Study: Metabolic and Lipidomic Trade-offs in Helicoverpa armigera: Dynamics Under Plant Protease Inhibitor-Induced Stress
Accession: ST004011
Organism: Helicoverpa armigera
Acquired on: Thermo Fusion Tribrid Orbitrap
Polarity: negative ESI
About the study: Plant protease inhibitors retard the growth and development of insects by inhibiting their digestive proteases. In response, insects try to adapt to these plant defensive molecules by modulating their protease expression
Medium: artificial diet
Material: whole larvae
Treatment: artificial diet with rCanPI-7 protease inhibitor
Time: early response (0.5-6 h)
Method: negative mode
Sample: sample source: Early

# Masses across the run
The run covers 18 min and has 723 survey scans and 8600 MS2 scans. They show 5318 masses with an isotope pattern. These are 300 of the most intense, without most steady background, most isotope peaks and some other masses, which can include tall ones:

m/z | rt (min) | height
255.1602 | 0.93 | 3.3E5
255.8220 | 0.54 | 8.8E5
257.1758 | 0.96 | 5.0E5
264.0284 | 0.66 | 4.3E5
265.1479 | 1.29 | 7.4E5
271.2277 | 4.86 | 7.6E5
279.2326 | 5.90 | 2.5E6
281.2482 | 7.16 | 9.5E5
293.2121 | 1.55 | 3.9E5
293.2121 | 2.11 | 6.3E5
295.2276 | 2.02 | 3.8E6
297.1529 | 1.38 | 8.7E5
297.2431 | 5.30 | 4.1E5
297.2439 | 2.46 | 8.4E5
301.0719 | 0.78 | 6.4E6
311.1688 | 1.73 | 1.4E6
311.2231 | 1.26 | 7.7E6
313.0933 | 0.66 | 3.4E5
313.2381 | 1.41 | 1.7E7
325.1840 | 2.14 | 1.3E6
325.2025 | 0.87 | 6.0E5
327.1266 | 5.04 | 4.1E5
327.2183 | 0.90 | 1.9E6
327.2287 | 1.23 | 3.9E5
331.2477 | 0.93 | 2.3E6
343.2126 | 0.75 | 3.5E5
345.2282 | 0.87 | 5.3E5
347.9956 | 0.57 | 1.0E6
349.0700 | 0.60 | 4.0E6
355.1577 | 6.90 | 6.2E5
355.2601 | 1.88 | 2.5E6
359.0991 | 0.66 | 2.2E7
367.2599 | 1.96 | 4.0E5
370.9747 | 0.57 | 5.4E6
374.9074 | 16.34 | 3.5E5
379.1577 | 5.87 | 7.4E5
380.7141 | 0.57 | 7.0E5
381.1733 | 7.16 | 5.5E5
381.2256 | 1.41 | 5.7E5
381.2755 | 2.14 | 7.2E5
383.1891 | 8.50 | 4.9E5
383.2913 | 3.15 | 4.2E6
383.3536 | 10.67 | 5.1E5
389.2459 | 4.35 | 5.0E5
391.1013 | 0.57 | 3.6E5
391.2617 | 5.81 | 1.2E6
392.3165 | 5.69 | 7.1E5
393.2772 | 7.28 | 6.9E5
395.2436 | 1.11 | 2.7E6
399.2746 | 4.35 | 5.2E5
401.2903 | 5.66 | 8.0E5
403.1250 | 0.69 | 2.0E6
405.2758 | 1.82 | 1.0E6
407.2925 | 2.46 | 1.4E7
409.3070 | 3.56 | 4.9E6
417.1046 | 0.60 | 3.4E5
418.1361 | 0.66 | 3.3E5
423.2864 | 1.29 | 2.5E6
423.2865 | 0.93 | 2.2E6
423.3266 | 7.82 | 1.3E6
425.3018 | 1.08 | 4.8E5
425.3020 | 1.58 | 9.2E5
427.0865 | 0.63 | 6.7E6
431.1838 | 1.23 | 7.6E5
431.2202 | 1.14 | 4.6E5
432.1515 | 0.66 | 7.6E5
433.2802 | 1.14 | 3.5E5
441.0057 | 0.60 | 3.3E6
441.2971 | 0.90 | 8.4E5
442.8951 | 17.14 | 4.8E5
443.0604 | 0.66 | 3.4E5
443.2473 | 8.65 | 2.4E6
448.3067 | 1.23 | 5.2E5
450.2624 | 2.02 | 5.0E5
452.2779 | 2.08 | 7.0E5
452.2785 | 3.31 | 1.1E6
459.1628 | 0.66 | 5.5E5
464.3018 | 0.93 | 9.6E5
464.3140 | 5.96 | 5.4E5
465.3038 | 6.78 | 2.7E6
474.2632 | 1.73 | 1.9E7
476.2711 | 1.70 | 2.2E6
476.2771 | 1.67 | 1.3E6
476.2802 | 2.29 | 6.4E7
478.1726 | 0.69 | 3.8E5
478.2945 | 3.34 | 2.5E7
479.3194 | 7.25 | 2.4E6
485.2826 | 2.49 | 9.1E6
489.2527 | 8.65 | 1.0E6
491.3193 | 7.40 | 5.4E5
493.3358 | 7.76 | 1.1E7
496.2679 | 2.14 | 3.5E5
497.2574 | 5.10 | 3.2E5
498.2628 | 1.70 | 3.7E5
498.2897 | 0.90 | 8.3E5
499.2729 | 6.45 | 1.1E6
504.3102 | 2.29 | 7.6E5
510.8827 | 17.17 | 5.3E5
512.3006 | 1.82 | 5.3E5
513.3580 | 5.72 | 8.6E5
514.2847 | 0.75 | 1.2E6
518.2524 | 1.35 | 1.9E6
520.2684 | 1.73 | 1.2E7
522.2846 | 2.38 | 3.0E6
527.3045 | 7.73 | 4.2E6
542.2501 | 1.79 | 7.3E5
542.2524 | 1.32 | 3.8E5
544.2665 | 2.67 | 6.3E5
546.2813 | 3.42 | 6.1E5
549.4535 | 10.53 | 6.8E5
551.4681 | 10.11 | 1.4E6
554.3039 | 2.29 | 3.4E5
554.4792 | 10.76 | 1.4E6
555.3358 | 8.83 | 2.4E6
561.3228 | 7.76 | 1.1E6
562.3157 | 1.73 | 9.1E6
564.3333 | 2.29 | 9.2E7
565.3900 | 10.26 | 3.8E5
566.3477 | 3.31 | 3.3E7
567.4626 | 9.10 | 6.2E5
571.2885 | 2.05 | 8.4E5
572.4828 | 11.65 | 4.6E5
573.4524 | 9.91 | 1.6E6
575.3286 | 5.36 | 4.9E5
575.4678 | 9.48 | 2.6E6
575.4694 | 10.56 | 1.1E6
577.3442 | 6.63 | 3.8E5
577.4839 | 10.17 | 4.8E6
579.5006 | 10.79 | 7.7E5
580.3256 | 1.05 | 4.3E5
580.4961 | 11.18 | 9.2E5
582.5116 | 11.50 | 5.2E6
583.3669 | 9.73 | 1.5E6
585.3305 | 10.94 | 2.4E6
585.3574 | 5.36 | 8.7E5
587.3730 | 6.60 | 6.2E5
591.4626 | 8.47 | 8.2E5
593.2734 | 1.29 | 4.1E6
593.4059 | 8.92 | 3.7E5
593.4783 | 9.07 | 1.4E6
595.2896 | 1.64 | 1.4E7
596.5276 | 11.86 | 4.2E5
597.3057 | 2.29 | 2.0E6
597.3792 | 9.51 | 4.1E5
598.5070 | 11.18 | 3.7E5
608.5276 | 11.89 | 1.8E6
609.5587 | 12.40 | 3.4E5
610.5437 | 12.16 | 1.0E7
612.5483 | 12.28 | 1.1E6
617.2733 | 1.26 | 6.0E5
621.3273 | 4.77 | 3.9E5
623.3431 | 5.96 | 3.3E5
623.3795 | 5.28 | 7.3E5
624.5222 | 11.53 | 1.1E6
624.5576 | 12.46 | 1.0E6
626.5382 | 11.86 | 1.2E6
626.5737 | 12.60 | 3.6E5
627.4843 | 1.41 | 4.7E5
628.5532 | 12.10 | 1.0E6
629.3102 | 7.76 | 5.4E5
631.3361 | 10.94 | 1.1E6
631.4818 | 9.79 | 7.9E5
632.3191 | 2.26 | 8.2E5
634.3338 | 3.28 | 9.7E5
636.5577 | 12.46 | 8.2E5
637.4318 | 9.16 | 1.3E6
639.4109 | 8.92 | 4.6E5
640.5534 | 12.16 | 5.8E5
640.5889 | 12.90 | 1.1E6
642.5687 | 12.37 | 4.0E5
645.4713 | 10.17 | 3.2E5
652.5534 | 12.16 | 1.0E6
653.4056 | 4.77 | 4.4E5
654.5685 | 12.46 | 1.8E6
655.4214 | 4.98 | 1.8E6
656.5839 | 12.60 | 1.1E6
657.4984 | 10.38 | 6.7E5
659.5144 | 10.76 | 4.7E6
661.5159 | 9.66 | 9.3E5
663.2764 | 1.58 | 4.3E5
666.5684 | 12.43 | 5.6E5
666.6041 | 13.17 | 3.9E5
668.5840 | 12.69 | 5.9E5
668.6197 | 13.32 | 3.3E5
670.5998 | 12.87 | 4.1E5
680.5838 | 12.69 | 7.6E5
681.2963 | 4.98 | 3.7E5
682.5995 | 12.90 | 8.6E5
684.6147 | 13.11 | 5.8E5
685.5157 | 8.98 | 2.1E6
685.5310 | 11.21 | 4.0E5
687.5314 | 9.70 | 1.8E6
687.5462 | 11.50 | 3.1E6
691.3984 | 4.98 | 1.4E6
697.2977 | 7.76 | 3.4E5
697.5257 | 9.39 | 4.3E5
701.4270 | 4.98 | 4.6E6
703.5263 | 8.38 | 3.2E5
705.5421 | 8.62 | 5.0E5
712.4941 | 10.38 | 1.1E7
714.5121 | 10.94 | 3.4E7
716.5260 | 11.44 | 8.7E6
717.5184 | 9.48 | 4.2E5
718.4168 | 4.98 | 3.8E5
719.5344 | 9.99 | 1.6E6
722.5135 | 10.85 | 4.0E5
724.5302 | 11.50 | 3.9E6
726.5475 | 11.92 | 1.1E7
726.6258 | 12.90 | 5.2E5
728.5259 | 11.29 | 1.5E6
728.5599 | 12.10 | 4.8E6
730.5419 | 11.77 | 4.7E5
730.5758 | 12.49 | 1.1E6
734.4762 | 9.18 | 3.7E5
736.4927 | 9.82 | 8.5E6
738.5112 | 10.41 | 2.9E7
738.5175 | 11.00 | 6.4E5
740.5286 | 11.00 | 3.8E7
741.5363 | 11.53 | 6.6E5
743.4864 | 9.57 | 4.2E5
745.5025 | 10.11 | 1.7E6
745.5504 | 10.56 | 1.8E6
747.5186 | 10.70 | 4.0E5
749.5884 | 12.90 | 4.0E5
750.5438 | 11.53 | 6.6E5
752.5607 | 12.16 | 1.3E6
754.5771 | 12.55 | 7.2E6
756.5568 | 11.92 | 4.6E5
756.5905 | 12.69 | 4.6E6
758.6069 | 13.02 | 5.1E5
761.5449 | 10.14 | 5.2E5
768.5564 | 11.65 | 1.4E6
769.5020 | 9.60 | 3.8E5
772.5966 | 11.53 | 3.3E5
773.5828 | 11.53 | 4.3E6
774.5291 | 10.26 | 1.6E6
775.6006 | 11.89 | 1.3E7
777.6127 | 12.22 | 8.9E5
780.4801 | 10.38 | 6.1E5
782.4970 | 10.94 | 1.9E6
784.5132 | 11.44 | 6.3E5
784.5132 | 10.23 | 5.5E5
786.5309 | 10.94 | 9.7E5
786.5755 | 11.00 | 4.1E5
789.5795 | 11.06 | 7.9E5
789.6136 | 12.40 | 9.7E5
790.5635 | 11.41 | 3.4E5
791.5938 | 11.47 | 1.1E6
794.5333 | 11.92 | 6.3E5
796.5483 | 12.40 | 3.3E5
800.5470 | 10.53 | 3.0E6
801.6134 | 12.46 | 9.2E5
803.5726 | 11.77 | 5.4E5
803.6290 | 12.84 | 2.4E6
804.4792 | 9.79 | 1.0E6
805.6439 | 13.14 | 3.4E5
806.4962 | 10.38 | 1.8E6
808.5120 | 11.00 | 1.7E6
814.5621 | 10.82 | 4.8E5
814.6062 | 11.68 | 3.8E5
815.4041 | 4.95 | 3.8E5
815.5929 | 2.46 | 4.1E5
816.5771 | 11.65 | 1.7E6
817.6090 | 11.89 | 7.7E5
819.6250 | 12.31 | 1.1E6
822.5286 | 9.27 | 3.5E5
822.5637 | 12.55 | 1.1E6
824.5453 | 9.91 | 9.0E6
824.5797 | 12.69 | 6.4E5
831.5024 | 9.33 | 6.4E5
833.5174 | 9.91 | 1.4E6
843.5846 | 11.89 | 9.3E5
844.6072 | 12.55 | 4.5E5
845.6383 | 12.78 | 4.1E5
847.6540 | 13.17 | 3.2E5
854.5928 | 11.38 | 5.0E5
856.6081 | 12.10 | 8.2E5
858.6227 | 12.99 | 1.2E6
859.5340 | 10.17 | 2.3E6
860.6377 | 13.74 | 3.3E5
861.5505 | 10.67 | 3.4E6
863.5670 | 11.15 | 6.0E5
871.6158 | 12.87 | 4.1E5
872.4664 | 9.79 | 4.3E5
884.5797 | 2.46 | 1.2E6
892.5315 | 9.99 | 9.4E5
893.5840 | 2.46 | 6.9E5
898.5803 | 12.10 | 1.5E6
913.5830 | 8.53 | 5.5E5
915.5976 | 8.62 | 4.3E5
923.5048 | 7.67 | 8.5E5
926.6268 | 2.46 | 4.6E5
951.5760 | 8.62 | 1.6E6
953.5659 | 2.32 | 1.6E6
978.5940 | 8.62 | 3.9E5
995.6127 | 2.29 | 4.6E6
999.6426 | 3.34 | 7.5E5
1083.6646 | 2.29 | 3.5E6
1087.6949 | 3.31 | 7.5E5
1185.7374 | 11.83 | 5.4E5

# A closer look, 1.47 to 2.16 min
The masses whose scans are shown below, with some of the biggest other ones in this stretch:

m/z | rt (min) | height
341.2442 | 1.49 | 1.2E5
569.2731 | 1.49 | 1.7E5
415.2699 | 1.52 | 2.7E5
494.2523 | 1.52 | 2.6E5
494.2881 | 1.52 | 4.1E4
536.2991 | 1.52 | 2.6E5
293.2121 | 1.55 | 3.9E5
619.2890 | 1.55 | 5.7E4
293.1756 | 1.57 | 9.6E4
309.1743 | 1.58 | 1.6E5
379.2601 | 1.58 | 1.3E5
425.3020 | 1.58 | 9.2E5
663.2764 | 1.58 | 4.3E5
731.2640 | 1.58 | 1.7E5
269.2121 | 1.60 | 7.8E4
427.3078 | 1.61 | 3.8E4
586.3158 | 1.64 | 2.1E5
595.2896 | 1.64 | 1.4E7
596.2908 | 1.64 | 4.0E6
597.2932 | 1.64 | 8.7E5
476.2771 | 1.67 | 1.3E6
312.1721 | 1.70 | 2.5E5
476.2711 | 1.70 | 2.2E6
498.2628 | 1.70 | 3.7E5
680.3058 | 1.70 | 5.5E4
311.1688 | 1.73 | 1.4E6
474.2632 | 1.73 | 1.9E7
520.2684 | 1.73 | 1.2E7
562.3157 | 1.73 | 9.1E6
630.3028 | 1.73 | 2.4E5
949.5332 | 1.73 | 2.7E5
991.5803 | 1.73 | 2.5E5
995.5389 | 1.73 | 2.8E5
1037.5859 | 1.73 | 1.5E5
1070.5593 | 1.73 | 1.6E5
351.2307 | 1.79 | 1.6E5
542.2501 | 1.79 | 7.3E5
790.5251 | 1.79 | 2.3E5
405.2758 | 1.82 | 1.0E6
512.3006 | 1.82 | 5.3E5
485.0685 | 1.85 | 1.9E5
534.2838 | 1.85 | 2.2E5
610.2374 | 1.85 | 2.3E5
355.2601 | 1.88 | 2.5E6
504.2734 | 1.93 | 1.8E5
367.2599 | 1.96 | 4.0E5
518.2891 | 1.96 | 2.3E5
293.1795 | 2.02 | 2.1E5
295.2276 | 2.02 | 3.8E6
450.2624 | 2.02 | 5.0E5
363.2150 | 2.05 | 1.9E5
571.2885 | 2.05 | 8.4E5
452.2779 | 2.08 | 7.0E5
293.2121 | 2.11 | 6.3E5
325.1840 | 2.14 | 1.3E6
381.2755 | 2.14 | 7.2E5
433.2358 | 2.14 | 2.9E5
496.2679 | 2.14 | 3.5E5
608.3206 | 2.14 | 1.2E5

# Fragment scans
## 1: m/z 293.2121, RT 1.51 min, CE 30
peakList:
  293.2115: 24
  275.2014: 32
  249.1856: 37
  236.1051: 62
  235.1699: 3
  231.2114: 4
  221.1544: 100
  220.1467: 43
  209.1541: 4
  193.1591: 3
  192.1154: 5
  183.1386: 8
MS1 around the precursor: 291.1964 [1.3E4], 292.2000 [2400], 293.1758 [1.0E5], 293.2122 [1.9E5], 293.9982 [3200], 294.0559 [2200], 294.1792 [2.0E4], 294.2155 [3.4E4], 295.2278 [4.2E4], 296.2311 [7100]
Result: C18H29O3-; most likely C18H30O3 as [M-H]-. No structure assigned.

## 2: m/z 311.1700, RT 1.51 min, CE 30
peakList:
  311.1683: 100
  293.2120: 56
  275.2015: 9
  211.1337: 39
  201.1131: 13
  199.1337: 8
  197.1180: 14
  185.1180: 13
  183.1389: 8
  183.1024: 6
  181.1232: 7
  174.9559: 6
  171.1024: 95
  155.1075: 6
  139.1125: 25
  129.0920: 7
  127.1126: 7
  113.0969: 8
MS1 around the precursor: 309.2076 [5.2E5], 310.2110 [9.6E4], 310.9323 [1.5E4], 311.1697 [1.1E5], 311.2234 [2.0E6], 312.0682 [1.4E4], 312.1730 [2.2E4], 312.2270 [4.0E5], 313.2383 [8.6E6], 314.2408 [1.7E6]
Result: Best ion formula, uncertain: C17H27O3S-. The spectrum may be mixed.

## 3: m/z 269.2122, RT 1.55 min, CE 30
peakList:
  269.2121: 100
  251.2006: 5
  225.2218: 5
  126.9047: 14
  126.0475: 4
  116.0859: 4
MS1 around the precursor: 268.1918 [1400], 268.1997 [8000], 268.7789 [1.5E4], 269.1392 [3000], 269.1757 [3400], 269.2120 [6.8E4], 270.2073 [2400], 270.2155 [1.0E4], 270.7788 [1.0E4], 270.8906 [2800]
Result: Peaks explained: 251.2006 C16H27O2-, 225.2218 C15H29O-. Ion formula C16H29O3-; adduct and structure open.

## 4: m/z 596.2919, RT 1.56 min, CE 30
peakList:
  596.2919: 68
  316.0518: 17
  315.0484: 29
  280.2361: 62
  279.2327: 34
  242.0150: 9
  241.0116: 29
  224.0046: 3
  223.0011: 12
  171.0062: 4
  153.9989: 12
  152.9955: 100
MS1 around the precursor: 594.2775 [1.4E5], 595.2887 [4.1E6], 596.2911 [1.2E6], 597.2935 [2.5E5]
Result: Ion formula C27H48O12P-; adduct and structure open. Class: Glycerophospholipids. The selected precursor is its M+1 isotope peak.

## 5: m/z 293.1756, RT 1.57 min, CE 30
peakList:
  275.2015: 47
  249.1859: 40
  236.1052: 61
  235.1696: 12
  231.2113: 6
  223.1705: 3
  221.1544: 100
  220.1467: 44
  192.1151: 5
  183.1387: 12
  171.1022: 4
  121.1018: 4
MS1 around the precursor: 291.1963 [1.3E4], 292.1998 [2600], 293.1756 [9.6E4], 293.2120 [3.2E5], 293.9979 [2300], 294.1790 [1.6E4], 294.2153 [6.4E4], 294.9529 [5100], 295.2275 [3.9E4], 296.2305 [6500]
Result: Ion formula C17H25O4-; adduct and structure open.
Ranked candidates for C17H26O4 [M-H]-: CC(C)(C)C1=CC(O)(CCC(=O)O)C=C(C(C)(C)C)C1=O 19% | (3,5-ditert-butyl-4-hydroxyphenyl) 3-hydroxypropanoate, CC(C)(C)c1cc(OC(=O)CCO)cc(C(C)(C)C)c1O 3% | other 78%

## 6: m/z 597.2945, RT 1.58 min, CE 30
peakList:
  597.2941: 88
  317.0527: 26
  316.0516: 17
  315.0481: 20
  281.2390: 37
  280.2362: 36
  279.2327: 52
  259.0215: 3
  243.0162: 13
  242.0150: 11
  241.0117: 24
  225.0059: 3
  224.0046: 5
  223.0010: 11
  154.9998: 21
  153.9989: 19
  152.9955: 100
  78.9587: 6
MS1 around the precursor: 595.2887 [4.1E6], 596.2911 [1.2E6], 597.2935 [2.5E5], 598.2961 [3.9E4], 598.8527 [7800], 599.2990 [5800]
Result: Best ion formula, uncertain: C27H48O12P-. The selected precursor is its M+2 isotope peak.

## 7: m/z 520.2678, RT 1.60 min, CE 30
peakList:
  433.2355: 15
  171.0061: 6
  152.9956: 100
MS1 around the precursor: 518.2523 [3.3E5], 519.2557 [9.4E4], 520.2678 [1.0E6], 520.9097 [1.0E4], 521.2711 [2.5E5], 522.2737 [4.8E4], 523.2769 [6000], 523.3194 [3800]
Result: Ion formula C24H43NO9P-; adduct and structure open. Class: Glycerophospholipids.

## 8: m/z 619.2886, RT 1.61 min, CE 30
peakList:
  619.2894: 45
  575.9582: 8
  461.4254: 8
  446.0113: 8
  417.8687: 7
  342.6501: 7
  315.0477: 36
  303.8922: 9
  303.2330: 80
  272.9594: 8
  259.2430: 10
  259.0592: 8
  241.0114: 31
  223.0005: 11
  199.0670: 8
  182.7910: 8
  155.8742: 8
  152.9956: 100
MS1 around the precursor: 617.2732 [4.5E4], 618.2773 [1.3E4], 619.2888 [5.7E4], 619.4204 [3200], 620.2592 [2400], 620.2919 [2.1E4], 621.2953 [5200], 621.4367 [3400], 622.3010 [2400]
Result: [M-H]- of LPI 20:4, C29H49O12P (rule-based lipid annotation). Double-bond position and branching are not determined.

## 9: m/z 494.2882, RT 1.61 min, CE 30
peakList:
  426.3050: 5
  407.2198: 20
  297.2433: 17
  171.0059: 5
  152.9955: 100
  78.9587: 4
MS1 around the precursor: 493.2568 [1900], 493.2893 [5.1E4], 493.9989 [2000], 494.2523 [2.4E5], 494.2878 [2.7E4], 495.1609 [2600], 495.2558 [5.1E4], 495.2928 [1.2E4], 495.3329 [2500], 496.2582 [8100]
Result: Assigned product ions: 407.2198 C19H36O7P-, 152.9955 C3H6O5P-. C23H45NO8P-; most likely C23H46NO8P as [M-H]-. No structure assigned. Class: Glycerophospholipids.

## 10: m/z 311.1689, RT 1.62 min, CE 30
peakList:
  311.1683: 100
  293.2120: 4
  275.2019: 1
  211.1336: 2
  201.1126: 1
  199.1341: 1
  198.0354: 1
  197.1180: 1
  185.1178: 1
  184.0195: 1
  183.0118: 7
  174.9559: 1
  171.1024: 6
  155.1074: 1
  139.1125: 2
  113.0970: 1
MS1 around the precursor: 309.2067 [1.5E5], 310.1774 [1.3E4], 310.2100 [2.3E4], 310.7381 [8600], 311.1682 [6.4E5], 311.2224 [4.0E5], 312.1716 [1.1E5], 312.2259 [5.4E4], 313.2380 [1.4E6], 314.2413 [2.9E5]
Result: C17H27O3S-; most likely C17H28O3S as [M-H]-. No structure assigned. Class: Benzene and substituted derivatives.
Ranked candidates for C17H28O3S [M-H]-: 4-undecan-2-ylbenzenesulfonic acid, CCCCCCCCCC(C)c1ccc(S(=O)(=O)O)cc1 8% | 4-undecan-3-ylbenzenesulfonic acid, CCCCCCCCC(CC)c1ccc(S(=O)(=O)O)cc1 6% | other 86%

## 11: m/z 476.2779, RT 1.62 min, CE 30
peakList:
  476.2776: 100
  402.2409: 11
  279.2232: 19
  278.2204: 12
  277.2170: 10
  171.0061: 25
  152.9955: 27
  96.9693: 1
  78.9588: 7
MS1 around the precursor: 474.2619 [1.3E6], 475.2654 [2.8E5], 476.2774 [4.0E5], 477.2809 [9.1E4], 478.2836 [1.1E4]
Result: Best ion formula, uncertain: C23H43NO7P-. Class: Glycerophospholipids.

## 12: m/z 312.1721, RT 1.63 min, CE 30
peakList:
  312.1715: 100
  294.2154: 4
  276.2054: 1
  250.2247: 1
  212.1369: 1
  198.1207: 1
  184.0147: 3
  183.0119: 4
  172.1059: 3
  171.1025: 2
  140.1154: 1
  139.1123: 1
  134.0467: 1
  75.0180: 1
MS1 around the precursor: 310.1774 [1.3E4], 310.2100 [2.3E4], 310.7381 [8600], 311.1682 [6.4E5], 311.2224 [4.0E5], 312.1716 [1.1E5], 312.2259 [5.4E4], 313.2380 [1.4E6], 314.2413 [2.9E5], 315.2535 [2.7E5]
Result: Best ion formula, uncertain: C17H27O3S-. The selected precursor is its M+1 isotope peak.

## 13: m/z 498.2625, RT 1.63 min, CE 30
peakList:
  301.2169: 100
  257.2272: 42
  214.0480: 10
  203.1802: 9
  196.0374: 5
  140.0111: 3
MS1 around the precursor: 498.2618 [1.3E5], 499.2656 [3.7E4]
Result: Assigned product ions: 301.2169 C20H29O2-, 257.2272 C19H29-, 214.0480 C5H13NO6P-, 203.1802 C15H23-. Fragments are those of a lysophosphatidylethanolamine. Mass fits LPE 20:5, C25H42NO7P, as [M-H]-. Double-bond position and branching are not determined.

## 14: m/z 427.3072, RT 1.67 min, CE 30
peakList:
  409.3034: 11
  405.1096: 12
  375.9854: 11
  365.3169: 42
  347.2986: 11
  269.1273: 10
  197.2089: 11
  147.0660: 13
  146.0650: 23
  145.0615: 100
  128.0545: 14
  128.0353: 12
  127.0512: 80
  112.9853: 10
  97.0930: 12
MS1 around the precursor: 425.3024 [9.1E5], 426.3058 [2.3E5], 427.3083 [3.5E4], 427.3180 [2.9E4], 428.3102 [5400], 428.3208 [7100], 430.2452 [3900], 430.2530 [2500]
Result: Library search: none. No formula scored well.

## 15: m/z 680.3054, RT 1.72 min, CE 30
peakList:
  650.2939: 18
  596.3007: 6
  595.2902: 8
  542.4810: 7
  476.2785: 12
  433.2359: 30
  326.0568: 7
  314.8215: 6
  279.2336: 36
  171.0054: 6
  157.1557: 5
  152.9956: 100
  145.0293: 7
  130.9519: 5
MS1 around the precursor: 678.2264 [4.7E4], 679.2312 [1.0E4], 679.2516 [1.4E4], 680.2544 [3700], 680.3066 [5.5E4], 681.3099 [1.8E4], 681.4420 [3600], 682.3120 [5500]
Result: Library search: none. Candidate ion formulas, none certain: C30H51NO14P-, score 0.82. If right, neutral C30H52NO14P, [M-H]-. Under C30H51NO14P-: fragments: 279.2336 C18H31O2-, 152.9956 C3H6O5P-. Neutral losses: CH2O to 650.2939.

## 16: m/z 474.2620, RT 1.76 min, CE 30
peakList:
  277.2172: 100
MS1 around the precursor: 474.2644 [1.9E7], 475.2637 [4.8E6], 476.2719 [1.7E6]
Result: Comes out with scan 7, and together they fit one molecule, C23H42NO7P, as [M+HCOO]- there and [M-H]- here. Probably LPE 18:3, C23H42NO7P, as [M-H]-.

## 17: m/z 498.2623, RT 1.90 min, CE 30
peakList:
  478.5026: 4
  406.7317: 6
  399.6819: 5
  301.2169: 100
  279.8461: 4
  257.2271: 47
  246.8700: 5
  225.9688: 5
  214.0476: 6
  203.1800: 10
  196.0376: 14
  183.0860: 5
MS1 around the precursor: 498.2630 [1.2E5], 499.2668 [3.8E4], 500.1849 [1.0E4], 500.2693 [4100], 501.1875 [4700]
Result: lysophosphatidylethanolamine; LPE 20:5; C25H42NO7P; [M-H]-.

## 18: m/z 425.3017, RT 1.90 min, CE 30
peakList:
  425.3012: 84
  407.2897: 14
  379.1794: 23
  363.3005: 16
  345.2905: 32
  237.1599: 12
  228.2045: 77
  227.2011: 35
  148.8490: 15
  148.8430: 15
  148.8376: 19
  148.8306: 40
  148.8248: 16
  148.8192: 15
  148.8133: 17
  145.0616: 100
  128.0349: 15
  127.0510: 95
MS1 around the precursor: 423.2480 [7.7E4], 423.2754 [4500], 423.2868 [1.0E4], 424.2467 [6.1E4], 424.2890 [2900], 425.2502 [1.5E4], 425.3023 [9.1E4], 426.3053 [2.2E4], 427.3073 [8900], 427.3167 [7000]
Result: C23H41N2O5-; most likely C23H42N2O5 as [M-H]-. No structure assigned. Class: Carboxylic acids and derivatives.

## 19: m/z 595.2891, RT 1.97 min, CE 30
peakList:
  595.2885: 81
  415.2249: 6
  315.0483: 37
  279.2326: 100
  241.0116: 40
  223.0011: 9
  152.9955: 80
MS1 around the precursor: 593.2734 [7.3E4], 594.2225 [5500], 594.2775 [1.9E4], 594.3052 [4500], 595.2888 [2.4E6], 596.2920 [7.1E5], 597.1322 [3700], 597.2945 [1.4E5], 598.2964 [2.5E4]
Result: Fragments: 315.0483 C9H16O10P-, 279.2326 C18H31O2-, 241.0116 C6H10O8P-, 152.9955 C3H6O5P-. Level 3: LPI 18:2 | C27H49O12P | [M-H]-.

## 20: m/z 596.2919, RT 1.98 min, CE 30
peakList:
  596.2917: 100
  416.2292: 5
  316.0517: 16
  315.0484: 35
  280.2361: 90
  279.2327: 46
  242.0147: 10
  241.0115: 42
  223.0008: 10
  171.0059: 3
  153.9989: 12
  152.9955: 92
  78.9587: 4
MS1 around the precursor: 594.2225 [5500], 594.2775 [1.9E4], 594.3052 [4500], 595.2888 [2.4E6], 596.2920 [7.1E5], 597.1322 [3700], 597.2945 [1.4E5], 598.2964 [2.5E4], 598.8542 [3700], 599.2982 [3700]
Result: Ion formula C27H48O12P-; adduct and structure open. Class: Glycerophospholipids. The selected precursor is its M+1 isotope peak.

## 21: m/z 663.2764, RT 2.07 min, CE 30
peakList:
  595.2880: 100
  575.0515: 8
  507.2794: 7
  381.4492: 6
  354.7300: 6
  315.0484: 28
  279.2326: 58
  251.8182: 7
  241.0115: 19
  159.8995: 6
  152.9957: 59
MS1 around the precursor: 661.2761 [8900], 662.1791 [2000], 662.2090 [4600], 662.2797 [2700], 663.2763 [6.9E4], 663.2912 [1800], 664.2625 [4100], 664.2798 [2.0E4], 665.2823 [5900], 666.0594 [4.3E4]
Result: Elutes with scan 19, and the two masses fit one molecule, C27H49O12P, as [M-H]- there and [M-H+HCOONa]- here. A weak lead: LPI 18:2, C27H49O12P, [M-H+HCOONa]-. This ion alone may not settle the call.

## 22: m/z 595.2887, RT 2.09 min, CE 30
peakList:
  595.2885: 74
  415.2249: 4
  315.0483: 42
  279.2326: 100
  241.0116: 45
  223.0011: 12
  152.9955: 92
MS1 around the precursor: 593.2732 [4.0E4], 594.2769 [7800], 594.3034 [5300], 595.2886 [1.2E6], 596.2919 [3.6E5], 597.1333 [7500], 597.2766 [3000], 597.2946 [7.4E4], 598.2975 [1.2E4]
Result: Lipid: LPI 18:2 (C27H49O12P, [M-H]-).

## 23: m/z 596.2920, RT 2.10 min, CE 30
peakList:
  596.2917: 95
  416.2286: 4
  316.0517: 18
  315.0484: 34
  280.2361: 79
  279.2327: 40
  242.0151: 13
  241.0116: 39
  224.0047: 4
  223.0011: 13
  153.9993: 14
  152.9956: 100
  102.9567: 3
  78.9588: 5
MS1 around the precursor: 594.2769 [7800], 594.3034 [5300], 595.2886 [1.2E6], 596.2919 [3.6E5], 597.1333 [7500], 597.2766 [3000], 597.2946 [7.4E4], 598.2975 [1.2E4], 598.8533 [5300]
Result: Ion formula C27H48O12P-; adduct and structure open. Class: Glycerophospholipids. The selected precursor is its M+1 isotope peak.

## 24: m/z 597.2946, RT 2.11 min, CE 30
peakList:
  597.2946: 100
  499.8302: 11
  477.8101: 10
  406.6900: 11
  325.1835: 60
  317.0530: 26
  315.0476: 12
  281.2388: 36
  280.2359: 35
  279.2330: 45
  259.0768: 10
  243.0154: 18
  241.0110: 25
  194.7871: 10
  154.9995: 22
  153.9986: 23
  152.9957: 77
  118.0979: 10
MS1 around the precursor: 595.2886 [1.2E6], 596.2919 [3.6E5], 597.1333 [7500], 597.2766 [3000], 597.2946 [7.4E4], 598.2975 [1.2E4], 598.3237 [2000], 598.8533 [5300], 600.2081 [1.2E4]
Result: Best ion formula, uncertain: C27H48O12P-. The selected precursor is its M+2 isotope peak.

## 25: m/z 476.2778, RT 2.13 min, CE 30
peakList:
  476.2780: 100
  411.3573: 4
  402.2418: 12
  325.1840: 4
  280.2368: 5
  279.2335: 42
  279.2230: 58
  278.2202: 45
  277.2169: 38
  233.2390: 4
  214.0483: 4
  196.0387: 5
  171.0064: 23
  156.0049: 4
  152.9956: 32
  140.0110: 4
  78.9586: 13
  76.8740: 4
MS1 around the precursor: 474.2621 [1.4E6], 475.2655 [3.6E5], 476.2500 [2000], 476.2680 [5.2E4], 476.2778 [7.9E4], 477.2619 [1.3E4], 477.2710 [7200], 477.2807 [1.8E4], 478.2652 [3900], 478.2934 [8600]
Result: [M-H]- of LPE 18:2, C23H44NO7P (rule-based lipid annotation). Double-bond position and branching are not determined.

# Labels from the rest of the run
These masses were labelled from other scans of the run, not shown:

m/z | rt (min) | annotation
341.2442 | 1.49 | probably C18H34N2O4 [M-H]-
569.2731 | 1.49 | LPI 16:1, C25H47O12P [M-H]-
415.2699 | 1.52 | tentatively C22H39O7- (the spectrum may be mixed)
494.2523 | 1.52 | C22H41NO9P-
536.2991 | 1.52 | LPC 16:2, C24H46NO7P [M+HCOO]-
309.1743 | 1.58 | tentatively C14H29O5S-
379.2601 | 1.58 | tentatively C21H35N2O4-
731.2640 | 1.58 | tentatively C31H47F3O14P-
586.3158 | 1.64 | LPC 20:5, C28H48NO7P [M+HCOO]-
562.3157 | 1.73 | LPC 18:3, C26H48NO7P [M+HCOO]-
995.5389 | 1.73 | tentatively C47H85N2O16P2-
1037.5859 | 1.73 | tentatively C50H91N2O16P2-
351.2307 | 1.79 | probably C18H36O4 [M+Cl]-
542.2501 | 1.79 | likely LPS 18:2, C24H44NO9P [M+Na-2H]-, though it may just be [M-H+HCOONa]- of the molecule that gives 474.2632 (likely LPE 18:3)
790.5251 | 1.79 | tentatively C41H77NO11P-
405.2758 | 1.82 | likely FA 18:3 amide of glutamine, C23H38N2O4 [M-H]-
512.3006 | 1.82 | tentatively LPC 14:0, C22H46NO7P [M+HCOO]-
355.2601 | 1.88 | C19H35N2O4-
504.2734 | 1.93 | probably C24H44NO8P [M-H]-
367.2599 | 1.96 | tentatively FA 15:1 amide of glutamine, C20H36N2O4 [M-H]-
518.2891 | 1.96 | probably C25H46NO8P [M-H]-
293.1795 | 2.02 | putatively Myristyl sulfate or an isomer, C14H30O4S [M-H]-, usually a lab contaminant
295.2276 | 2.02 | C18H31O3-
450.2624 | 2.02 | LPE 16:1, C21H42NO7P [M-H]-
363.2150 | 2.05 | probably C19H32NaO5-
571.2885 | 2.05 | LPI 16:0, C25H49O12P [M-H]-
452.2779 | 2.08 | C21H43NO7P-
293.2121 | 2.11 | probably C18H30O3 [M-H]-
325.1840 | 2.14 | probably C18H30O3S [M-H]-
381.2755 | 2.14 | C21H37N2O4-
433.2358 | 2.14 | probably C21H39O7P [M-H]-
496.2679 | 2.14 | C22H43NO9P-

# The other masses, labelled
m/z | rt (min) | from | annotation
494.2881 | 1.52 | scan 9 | probably C23H46NO8P [M-H]-
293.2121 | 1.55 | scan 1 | probably C18H30O3 [M-H]-
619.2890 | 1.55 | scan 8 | LPI 20:4, C29H49O12P [M-H]-
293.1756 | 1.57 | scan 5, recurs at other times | C17H25O4- (perhaps background, or a peak's tail)
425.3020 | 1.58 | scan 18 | probably C23H42N2O5 [M-H]-
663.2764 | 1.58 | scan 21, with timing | probably [M-H+HCOONa]- of the molecule that gives 595.2896 (LPI 18:2)
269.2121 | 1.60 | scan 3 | probably C16H29O3-
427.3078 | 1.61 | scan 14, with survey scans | probably an isotope peak of 425.3020
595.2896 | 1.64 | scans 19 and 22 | LPI 18:2, C27H49O12P [M-H]-
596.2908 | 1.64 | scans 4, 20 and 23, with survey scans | probably an isotope peak of 595.2896
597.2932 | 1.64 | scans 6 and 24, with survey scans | probably an isotope peak of 595.2896
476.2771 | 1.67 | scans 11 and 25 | LPE 18:2, C23H44NO7P [M-H]-
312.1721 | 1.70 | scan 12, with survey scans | probably an isotope peak of 311.1688
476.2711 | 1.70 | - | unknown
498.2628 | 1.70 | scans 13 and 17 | LPE 20:5, C25H42NO7P [M-H]-
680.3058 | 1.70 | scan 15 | unknown
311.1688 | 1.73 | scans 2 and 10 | probably C17H28O3S [M-H]-
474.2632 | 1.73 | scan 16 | likely LPE 18:3, C23H42NO7P [M-H]-
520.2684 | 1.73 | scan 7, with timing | probably [M+HCOO]- of the molecule that gives 474.2632 (likely LPE 18:3)
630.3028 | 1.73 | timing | probably [M+HCOO+HCOONa]- of the molecule that gives 562.3157 (LPC 18:3)
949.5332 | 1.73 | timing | probably [2M-H]- of the molecule that gives 474.2632 (likely LPE 18:3)
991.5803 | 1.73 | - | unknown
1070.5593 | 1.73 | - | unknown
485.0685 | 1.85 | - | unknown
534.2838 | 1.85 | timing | probably [M-H+HCOONa]- of the molecule that gives 512.3006 (tentatively LPC 14:0)
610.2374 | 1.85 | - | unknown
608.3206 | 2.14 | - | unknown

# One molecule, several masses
- At 1.64 min, 2 masses probably come from one molecule, LPI 18:2 (C27H49O12P): 595.2896 [M-H]- and 663.2764 [M-H+HCOONa]-.
- At 1.73 min, 3 masses probably come from one molecule, likely LPE 18:3 (C23H42NO7P): 474.2632 [M-H]-, 520.2684 [M+HCOO]- and 949.5332 [2M-H]-.
- At 1.73 min, 2 masses probably come from one molecule, LPC 18:3 (C26H48NO7P): 562.3157 [M+HCOO]- and 630.3028 [M+HCOO+HCOONa]-.
- At 1.82 min, 2 masses probably come from one molecule, tentatively LPC 14:0 (C22H46NO7P): 512.3006 [M+HCOO]- and 534.2838 [M-H+HCOONa]-.